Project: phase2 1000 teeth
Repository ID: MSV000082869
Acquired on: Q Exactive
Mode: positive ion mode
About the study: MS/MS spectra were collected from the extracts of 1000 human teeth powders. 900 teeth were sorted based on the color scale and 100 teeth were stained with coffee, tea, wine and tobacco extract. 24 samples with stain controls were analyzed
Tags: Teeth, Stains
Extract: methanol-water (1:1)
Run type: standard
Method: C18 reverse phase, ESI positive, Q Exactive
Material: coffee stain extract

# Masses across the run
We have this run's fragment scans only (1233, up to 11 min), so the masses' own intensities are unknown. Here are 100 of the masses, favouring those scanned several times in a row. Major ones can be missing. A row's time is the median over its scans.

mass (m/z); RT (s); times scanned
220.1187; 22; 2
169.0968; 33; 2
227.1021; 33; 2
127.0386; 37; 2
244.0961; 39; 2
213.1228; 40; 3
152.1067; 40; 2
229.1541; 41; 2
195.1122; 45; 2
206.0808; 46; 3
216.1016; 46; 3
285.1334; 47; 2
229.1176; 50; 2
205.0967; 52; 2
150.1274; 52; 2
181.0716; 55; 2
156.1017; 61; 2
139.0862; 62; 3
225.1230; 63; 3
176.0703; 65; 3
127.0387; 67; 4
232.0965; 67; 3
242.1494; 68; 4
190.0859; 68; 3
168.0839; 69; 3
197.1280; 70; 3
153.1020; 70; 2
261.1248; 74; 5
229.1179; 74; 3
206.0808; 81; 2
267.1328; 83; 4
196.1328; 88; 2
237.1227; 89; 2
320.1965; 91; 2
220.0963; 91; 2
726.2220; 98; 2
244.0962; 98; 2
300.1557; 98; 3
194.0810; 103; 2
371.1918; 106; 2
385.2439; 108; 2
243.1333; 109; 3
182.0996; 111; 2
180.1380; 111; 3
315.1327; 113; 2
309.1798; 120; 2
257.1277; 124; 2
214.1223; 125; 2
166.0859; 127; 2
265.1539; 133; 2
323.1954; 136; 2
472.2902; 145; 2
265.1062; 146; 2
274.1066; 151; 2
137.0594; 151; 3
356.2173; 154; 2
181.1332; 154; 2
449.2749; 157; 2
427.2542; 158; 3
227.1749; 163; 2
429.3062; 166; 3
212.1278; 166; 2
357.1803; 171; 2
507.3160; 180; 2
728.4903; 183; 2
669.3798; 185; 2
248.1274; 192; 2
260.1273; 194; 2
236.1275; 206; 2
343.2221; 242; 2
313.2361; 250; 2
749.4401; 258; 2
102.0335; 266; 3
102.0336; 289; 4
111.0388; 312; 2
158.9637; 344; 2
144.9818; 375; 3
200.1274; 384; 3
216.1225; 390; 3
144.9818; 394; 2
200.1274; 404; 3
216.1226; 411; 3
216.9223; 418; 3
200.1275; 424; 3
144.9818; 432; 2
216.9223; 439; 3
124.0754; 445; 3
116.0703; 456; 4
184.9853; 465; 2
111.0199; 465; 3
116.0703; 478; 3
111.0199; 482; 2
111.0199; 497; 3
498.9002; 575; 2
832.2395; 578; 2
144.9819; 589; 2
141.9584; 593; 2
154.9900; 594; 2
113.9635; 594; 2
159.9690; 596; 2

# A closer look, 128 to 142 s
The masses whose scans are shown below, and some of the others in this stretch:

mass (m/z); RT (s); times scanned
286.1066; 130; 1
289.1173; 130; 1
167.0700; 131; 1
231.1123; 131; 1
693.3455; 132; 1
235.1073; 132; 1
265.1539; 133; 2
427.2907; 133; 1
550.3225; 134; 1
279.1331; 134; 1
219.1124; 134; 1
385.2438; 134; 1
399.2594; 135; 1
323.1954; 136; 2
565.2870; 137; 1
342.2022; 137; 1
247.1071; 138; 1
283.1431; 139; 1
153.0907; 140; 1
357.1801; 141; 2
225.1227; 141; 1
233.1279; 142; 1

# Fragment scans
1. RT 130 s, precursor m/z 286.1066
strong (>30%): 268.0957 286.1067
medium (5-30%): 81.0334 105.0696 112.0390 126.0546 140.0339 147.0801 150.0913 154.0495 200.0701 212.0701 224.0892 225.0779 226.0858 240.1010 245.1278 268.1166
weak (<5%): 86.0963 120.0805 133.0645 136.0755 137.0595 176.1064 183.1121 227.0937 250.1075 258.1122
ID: Likely formula C16H15NO4 ([M+H]+, ion C16H16NO4+). Estimated probability 0.80.
Peaks: 81.0334 C5H5O+; 105.0696 C8H9+ (C8H7NO4 lost); 112.0390 C5H6NO2+ (C11H10O2 lost); 120.0805 C8H10N+ (C8H6O4 lost); 126.0546 C6H8NO2+ (C10H8O2 lost); 133.0645 C9H9O+ (C7H7NO3 lost); 136.0755 C8H10NO+ (C8H6O3 lost); 137.0595 C8H9O2+ (C8H7NO2 lost); 140.0339 C6H6NO3+ (C10H10O lost); 147.0801 C10H11O+ (C6H5NO3 lost); 150.0913 C9H12NO+ (C7H4O3 lost); 154.0495 C7H8NO3+ (C9H8O lost); 200.0701 C12H10NO2+ (C4H6O2 lost); 212.0701 C13H10NO2+ (C3H6O2 lost); 225.0779 C14H11NO2+•; 226.0858 C14H12NO2+ (C2H4O2 lost); 240.1010 C15H14NO2+ (CH2O2 lost); 258.1122 C15H16NO3+ (CO lost); 268.0957 C16H14NO3+ (H2O lost); 286.1067 C16H16NO4+ (precursor)

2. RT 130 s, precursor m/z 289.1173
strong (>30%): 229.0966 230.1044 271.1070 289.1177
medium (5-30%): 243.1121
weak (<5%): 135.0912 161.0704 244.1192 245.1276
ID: Likely formula C15H16N2O4 ([M+H]+, ion C15H17N2O4+). Estimated probability 0.76.
Peaks: 135.0912 C8H11N2+ (C7H6O4 lost); 229.0966 C13H13N2O2+ (C2H4O2 lost); 230.1044 C13H14N2O2+•; 243.1121 C14H15N2O2+ (CH2O2 lost); 245.1276 C14H17N2O2+ (CO2 lost); 271.1070 C15H15N2O3+ (H2O lost); 289.1177 C15H17N2O4+ (precursor)

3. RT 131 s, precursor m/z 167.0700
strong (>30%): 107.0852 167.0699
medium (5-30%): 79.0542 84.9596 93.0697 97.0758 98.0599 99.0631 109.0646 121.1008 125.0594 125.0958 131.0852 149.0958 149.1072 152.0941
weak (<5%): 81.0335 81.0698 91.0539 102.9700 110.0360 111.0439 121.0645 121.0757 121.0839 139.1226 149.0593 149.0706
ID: Likely formula C9H10O3 ([M+H]+, ion C9H11O3+). Estimated probability 0.77.
Peaks: 79.0542 C6H7+ (C3H4O3 lost); 81.0335 C5H5O+ (C4H6O2 lost); 81.0698 C6H9+ (C3H2O3 lost); 91.0539 C7H7+ (C2H4O3 lost); 93.0697 C7H9+ (C2H2O3 lost); 109.0646 C7H9O+ (C2H2O2 lost); 111.0439 C6H7O2+ (C3H4O lost); 121.0645 C8H9O+ (CH2O2 lost); 125.0594 C7H9O2+ (C2H2O lost); 149.0593 C9H9O2+ (H2O lost); 167.0699 C9H11O3+ (precursor)

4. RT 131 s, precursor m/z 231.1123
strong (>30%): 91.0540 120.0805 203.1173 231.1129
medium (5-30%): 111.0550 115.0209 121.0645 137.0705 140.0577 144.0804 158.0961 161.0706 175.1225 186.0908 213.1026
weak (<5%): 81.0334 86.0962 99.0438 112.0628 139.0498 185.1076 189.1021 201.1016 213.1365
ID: Ion formula C13H15N2O2+; adduct and structure open. Estimated probability 1.00.
Peaks: 81.0334 C5H5O+ (C8H10N2O lost); 91.0540 C7H7+ (C6H8N2O2 lost); 99.0438 C5H7O2+ (C8H8N2 lost); 111.0550 C5H7N2O+ (C8H8O lost); 120.0805 C8H10N+ (C5H5NO2 lost); 121.0645 C8H9O+ (C5H6N2O lost); 137.0705 C7H9N2O+ (C6H6O lost); 139.0498 C6H7N2O2+ (C7H8 lost); 140.0577 C6H8N2O2+•; 144.0804 C10H10N+ (C3H5NO2 lost); 158.0961 C11H12N+ (C2H3NO2 lost); 161.0706 C9H9N2O+ (C4H6O lost); 175.1225 C11H15N2+ (C2O2 lost); 185.1076 C12H13N2+ (CH2O2 lost); 186.0908 C12H12NO+ (CH3NO lost); 203.1173 C12H15N2O+ (CO lost); 213.1026 C13H13N2O+ (H2O lost); 231.1129 C13H15N2O2+ (precursor)

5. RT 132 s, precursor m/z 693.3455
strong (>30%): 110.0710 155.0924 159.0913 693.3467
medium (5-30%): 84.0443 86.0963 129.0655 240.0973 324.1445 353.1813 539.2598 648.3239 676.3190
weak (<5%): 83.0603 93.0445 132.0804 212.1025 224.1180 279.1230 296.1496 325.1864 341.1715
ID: Best ion formula, uncertain: C33H45N10O7+. Estimated probability 0.53.
Peaks: 84.0443 C4H6NO+; 86.0963 C5H12N+; 110.0710 C5H8N3+; 129.0655 C5H9N2O2+; 155.0924 C6H11N4O+; 159.0913 C10H11N2+; 212.1025 C9H14N3O3+; 240.0973 C10H14N3O4+; 539.2598 C27H35N6O6+ (C6H10N4O lost); 648.3239 C32H42N9O6+ (CH3NO lost); 676.3190 C33H42N9O7+ (NH3 lost); 693.3467 C33H45N10O7+ (precursor)

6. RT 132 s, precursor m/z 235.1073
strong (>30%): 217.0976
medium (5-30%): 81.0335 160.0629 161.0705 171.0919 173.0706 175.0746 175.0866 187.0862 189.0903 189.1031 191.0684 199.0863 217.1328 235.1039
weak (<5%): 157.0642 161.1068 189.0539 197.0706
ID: Likely formula C12H14N2O3 ([M+H]+, ion C12H15N2O3+). Estimated probability 0.85.
Peaks: 81.0335 C5H5O+ (C7H10N2O2 lost); 161.0705 C9H9N2O+ (C3H6O2 lost); 171.0919 C11H11N2+ (CH2O2 + H2O lost); 173.0706 C10H9N2O+ (C2H6O2 lost); 175.0866 C10H11N2O+ (C2H4O2 lost); 187.0862 C11H11N2O+ (CH4O2 lost); 189.0539 C11H9O3+ (CH6N2 lost); 199.0863 C12H11N2O+ (2 H2O lost); 217.0976 C12H13N2O2+ (H2O lost)

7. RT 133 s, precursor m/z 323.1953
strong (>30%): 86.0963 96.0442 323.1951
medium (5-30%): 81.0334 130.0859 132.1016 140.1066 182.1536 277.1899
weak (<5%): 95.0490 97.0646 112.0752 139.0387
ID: Ion formula C17H27N2O4+; adduct and structure open. Estimated probability 0.98. Class: Carboxylic acids and derivatives.
Peaks: 81.0334 C5H5O+; 86.0963 C5H12N+; 95.0490 C6H7O+; 96.0442 C5H6NO+; 97.0646 C6H9O+; 130.0859 C6H12NO2+ (C11H15NO2 lost); 132.1016 C6H14NO2+ (C11H13NO2 lost); 140.1066 C8H14NO+ (C9H13NO3 lost); 182.1536 C11H20NO+ (C6H7NO3 lost); 277.1899 C16H25N2O2+ (CH2O2 lost); 323.1951 C17H27N2O4+ (precursor)

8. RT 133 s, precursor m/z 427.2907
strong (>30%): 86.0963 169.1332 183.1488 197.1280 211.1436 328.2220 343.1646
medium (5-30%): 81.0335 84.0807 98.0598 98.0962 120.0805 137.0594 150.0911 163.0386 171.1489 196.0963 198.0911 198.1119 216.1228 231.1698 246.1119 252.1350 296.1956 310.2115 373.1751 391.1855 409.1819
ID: Likely formula C21H38N4O5 ([M+H]+, ion C21H39N4O5+). Estimated probability 1.00.
Peaks: 81.0335 C5H5O+; 84.0807 C5H10N+; 86.0963 C5H12N+; 98.0598 C5H8NO+; 98.0962 C6H12N+; 120.0805 C8H10N+; 137.0594 C8H9O2+; 150.0911 C9H12NO+; 163.0386 C9H7O3+; 169.1332 C9H17N2O+; 171.1489 C9H19N2O+; 183.1488 C10H19N2O+; 196.0963 C10H14NO3+; 197.1280 C10H17N2O2+; 198.0911 C13H12NO+; 198.1119 C10H16NO3+; 211.1436 C11H19N2O2+; 216.1228 C10H18NO4+; 231.1698 C11H23N2O3+ (C10H16N2O2 lost); 296.1956 C15H26N3O3+ (C6H13NO2 lost); 310.2115 C16H28N3O3+ (C5H11NO2 lost); 328.2220 C16H30N3O4+ (C5H9NO lost)

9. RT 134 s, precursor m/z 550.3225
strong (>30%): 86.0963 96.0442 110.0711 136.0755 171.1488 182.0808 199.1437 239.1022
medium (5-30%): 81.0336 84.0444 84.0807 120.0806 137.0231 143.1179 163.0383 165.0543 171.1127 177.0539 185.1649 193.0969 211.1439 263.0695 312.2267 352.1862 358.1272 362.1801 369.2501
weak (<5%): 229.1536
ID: Best ion formula, uncertain: C27H44N5O7+. Estimated probability 0.60.
Peaks: 81.0336 C5H5O+; 84.0444 C4H6NO+; 84.0807 C5H10N+; 86.0963 C5H12N+; 96.0442 C5H6NO+; 110.0711 C5H8N3+; 120.0806 C8H10N+; 136.0755 C8H10NO+; 137.0231 C7H5O3+; 143.1179 C7H15N2O+; 163.0383 C9H7O3+; 165.0543 C9H9O3+; 171.1127 C8H15N2O2+; 171.1488 C9H19N2O+; 177.0539 C10H9O3+; 182.0808 C9H12NO3+; 185.1649 C10H21N2O+; 193.0969 C10H13N2O2+; 199.1437 C10H19N2O2+; 211.1439 C11H19N2O2+; 229.1536 C11H21N2O3+; 239.1022 C11H15N2O4+; 263.0695 C17H11O3+; 312.2267 C16H30N3O3+; 352.1862 C17H26N3O5+ (C10H18N2O2 lost); 362.1801 C17H24N5O4+ (C10H20O3 lost)

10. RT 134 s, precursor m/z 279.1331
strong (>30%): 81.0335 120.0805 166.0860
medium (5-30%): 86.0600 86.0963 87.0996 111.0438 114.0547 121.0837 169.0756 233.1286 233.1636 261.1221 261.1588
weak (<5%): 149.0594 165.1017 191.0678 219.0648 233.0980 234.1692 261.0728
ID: Likely formula C14H18N2O4 ([M+H]+, ion C14H19N2O4+). Estimated probability 0.89. Class: Carboxylic acids and derivatives.
Peaks: 81.0335 C5H5O+ (C9H14N2O3 lost); 86.0600 C4H8NO+ (C10H11NO3 lost); 86.0963 C5H12N+ (C9H7NO4 lost); 111.0438 C6H7O2+ (C8H12N2O2 lost); 114.0547 C5H8NO2+ (C9H11NO2 lost); 120.0805 C8H10N+ (C6H9NO4 lost); 166.0860 C9H12NO2+ (C5H7NO2 lost); 169.0756 C11H9N2+; 233.1286 C13H17N2O2+ (CH2O2 lost); 261.1221 C14H17N2O3+ (H2O lost)
Chance of each structure for C14H18N2O4 [M+H]+: 2-(2-acetamidopropanoylamino)-3-phenylpropanoic acid, CC(=O)NC(C)C(=O)NC(Cc1ccccc1)C(=O)O 12%; 3-phenyl-2-[[2-(propanoylamino)acetyl]amino]propanoic acid, CCC(=O)NCC(=O)NC(Cc1ccccc1)C(=O)O (in silico) 4%; none of these 84%

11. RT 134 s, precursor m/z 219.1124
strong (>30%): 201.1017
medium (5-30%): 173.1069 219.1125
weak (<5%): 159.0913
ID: Likely formula C12H14N2O2 ([M+H]+, ion C12H15N2O2+). Estimated probability 0.89.
Peaks: 159.0913 C10H11N2+ (C2H4O2 lost); 173.1069 C11H13N2+ (CH2O2 lost); 201.1017 C12H13N2O+ (H2O lost); 219.1125 C12H15N2O2+ (precursor)

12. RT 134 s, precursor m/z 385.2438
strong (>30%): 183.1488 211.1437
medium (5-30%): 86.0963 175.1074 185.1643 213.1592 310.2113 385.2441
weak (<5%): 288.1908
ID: Likely formula C18H32N4O5 ([M+H]+, ion C18H33N4O5+). Estimated probability 1.00. Class: Polypeptides.
Peaks: 86.0963 C5H12N+; 175.1074 C7H15N2O3+; 183.1488 C10H19N2O+; 185.1643 C10H21N2O+; 211.1437 C11H19N2O2+ (C7H14N2O3 lost); 213.1592 C11H21N2O2+ (C7H12N2O3 lost); 288.1908 C13H26N3O4+ (C5H7NO lost); 310.2113 C16H28N3O3+ (C2H5NO2 lost); 385.2441 C18H33N4O5+ (precursor)
Chance of each structure for C18H32N4O5 [M+H]+: CCC(C)C(NC(=O)C1CCCN1)C(=O)NC(C(=O)NCC(=O)O)C(C)C (in silico) 8%; CC(C)CC(NC(=O)C1CCCN1)C(=O)NC(C(=O)NCC(=O)O)C(C)C (in silico) 7%; none of these 85%

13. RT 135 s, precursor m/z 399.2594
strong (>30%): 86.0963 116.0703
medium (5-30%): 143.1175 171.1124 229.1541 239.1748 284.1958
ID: Tentatively Ile-Gly-Leu-Pro, CCC(C)C(N)C(=O)NCC(=O)NC(CC(C)C)C(=O)N1CCCC1C(=O)O or a related isomer (C19H34N4O5, [M+H]+). Estimated probability 0.52.
Peaks: 86.0963 C5H12N+; 116.0703 C5H10NO2+; 143.1175 C7H15N2O+; 171.1124 C8H15N2O2+; 229.1541 C11H21N2O3+ (C8H14N2O2 lost); 239.1748 C13H23N2O2+ (C6H12N2O3 lost); 284.1958 C14H26N3O3+ (C5H9NO2 lost)

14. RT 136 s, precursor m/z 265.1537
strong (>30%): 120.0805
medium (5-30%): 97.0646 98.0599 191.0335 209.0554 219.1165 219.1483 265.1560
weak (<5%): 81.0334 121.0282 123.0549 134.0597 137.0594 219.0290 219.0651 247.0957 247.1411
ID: Likely formula C14H20N2O3 ([M+H]+, ion C14H21N2O3+). Estimated probability 0.92. Class: Carboxylic acids and derivatives.
Peaks: 81.0334 C5H5O+ (C9H16N2O2 lost); 97.0646 C6H9O+ (C8H12N2O2 lost); 98.0599 C5H8NO+ (C9H13NO2 lost); 120.0805 C8H10N+ (C6H11NO3 lost); 134.0597 C8H8NO+ (C6H13NO2 lost); 219.1483 C13H19N2O+ (CH2O2 lost); 265.1560 C14H21N2O3+ (precursor)
Chance of each structure for C14H20N2O3 [M+H]+: Phenylalanylvaline, CC(C)C(NC(=O)C(N)Cc1ccccc1)C(=O)O 21%; none of these 79%

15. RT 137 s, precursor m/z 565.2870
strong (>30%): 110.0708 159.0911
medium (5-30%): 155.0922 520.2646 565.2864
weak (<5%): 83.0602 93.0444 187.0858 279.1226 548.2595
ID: Likely formula C28H36N8O5 ([M+H]+, ion C28H37N8O5+). Estimated probability 0.93.
Peaks: 83.0602 C4H7N2+; 110.0708 C5H8N3+; 155.0922 C6H11N4O+; 159.0911 C10H11N2+; 520.2646 C27H34N7O4+ (CH3NO lost); 565.2864 C28H37N8O5+ (precursor)
Chance of each structure for C28H36N8O5 [M+H]+: CC(C)CC(NC(=O)C1CCC(=O)N1)C(=O)NC(Cc1c[nH]c2ccccc12)C(=O)NC(Cc1cnc[nH]1)C(N)=O (in silico) 6%; CCC(C)C(NC(=O)C1CCC(=O)N1)C(=O)NC(Cc1c[nH]c2ccccc12)C(=O)NC(Cc1cnc[nH]1)C(N)=O (in silico) 6%; none of these 88%

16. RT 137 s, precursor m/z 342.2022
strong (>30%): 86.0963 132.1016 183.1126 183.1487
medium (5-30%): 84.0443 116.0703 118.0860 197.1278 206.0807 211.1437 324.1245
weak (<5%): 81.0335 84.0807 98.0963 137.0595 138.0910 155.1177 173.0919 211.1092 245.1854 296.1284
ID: Likely formula C16H27N3O5 ([M+H]+, ion C16H28N3O5+). Estimated probability 0.84.
Peaks: 81.0335 C5H5O+; 84.0443 C4H6NO+; 86.0963 C5H12N+; 116.0703 C5H10NO2+; 118.0860 C5H12NO2+; 132.1016 C6H14NO2+; 138.0910 C8H12NO+; 173.0919 C7H13N2O3+ (C9H15NO2 lost); 183.1126 C9H15N2O2+ (C7H13NO3 lost); 183.1487 C10H19N2O+ (C6H9NO4 lost); 197.1278 C10H17N2O2+ (C6H11NO3 lost); 211.1437 C11H19N2O2+ (C5H9NO3 lost)

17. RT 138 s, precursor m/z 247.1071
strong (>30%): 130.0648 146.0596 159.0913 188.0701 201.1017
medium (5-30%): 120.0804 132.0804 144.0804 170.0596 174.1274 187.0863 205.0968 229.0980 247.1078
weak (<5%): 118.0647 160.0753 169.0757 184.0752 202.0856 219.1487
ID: Neutral formula C13H14N2O3 ([M+H]+); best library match N-Acetyltryptophan, SMILES CC(O)=NC(Cc1c[nH]c2ccccc12)C(=O)O. Compound class: Organic acids and derivatives / Carboxylic acids and derivatives.
Peaks: 118.0647 C8H8N+ (*c1c[nH]c2ccccc12); 130.0648 C9H8N+ indolylmethyl (quinolinium); 132.0804 C9H10N+ (*Cc1c[nH]c2ccccc12); 144.0804 C10H10N+ (C3H5NO3 lost); 146.0596 C9H8NO+ (C4H7NO2 lost); 159.0913 C10H11N2+ tryptophan immonium; 160.0753 C10H10NO+ (C3H5NO2 lost); 169.0757 C11H9N2+ (C2H6O3 lost); 170.0596 C11H8NO+ (C2H7NO2 lost); 184.0752 C12H10NO+ (CH5NO2 lost); 187.0863 C11H11N2O+ (C2H4O2 lost); 188.0701 C11H10NO2+ (*C(Cc1c[nH]c2ccccc12)C(=O)O); 201.1017 C12H13N2O+ (CH2O2 lost); 205.0968 C11H13N2O2+ (C2H2O lost); 247.1078 C13H15N2O3+ (precursor)

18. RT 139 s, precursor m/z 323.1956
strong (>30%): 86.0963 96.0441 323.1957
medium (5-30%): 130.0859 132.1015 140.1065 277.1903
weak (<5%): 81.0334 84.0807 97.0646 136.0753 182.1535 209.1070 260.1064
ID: Ion formula C17H27N2O4+; adduct and structure open. Estimated probability 0.98. Class: Carboxylic acids and derivatives.
Peaks: 81.0334 C5H5O+; 86.0963 C5H12N+; 96.0441 C5H6NO+; 97.0646 C6H9O+; 130.0859 C6H12NO2+ (C11H15NO2 lost); 132.1015 C6H14NO2+ (C11H13NO2 lost); 140.1065 C8H14NO+ (C9H13NO3 lost); 182.1535 C11H20NO+ (C6H7NO3 lost); 277.1903 C16H25N2O2+ (CH2O2 lost); 323.1957 C17H27N2O4+ (precursor)

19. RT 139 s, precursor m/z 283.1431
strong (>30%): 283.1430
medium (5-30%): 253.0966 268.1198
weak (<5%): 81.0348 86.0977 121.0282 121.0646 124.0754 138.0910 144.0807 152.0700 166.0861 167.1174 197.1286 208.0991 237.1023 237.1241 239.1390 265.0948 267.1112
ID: Likely formula C17H18N2O2 ([M+H]+, ion C17H19N2O2+). Estimated probability 0.84.
Peaks: 124.0754 C7H10NO+ (C10H9NO lost); 138.0910 C8H12NO+ (C9H7NO lost); 167.1174 C9H15N2O+ (C8H4O lost); 237.1023 C15H13N2O+ (C2H6O lost); 253.0966 C15H13N2O2+ (C2H6 lost); 268.1198 C16H16N2O2+•; 283.1430 C17H19N2O2+ (precursor)

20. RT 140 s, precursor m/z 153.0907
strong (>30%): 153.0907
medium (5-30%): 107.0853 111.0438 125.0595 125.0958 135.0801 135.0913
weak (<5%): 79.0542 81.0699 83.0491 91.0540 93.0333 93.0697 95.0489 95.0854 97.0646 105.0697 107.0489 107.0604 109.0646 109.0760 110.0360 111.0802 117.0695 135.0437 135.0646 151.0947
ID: Ion formula C9H13O2+; adduct and structure open. Estimated probability 1.00.
Peaks: 79.0542 C6H7+ (C3H6O2 lost); 81.0699 C6H9+ (C3H4O2 lost); 83.0491 C5H7O+ (C4H6O lost); 91.0540 C7H7+ (C2H6O2 lost); 93.0333 C6H5O+ (C3H8O lost); 93.0697 C7H9+ (C2H4O2 lost); 95.0489 C6H7O+ (C3H6O lost); 95.0854 C7H11+ (C2H2O2 lost); 97.0646 C6H9O+ (C3H4O lost); 105.0697 C8H9+ (CH4O2 lost); 107.0489 C7H7O+ (C2H6O lost); 107.0853 C8H11+ (CH2O2 lost); 109.0646 C7H9O+ (C2H4O lost); 111.0438 C6H7O2+ (C3H6 lost); 111.0802 C7H11O+ (C2H2O lost); 117.0695 C9H9+ (2 H2O lost); 125.0595 C7H9O2+ (C2H4 lost); 125.0958 C8H13O+ (CO lost); 135.0801 C9H11O+ (H2O lost); 153.0907 C9H13O2+ (precursor)

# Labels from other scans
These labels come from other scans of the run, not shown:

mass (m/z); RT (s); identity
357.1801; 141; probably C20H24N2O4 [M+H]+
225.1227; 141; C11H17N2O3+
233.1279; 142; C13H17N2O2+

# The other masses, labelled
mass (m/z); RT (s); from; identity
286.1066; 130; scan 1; probably C16H15NO4 [M+H]+
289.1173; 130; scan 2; probably C15H16N2O4 [M+H]+
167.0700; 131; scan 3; probably C9H10O3 [M+H]+
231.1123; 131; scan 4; C13H15N2O2+
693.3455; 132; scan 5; tentatively C33H45N10O7+
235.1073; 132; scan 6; probably C12H14N2O3 [M+H]+
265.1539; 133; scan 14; probably C14H20N2O3 [M+H]+
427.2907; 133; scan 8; probably C21H38N4O5 [M+H]+
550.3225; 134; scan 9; tentatively C27H44N5O7+
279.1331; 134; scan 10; probably C14H18N2O4 [M+H]+
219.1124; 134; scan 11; probably C12H14N2O2 [M+H]+
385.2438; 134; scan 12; probably C18H32N4O5 [M+H]+
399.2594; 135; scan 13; tentatively Ile-Gly-Leu-Pro or an isomer, C19H34N4O5 [M+H]+
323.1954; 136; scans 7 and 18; C17H27N2O4+
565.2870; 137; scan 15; probably C28H36N8O5 [M+H]+
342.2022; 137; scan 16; probably C16H27N3O5 [M+H]+
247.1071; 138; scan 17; putatively N-Acetyltryptophan, C13H14N2O3 [M+H]+
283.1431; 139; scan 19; probably C17H18N2O2 [M+H]+
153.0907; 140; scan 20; C9H13O2+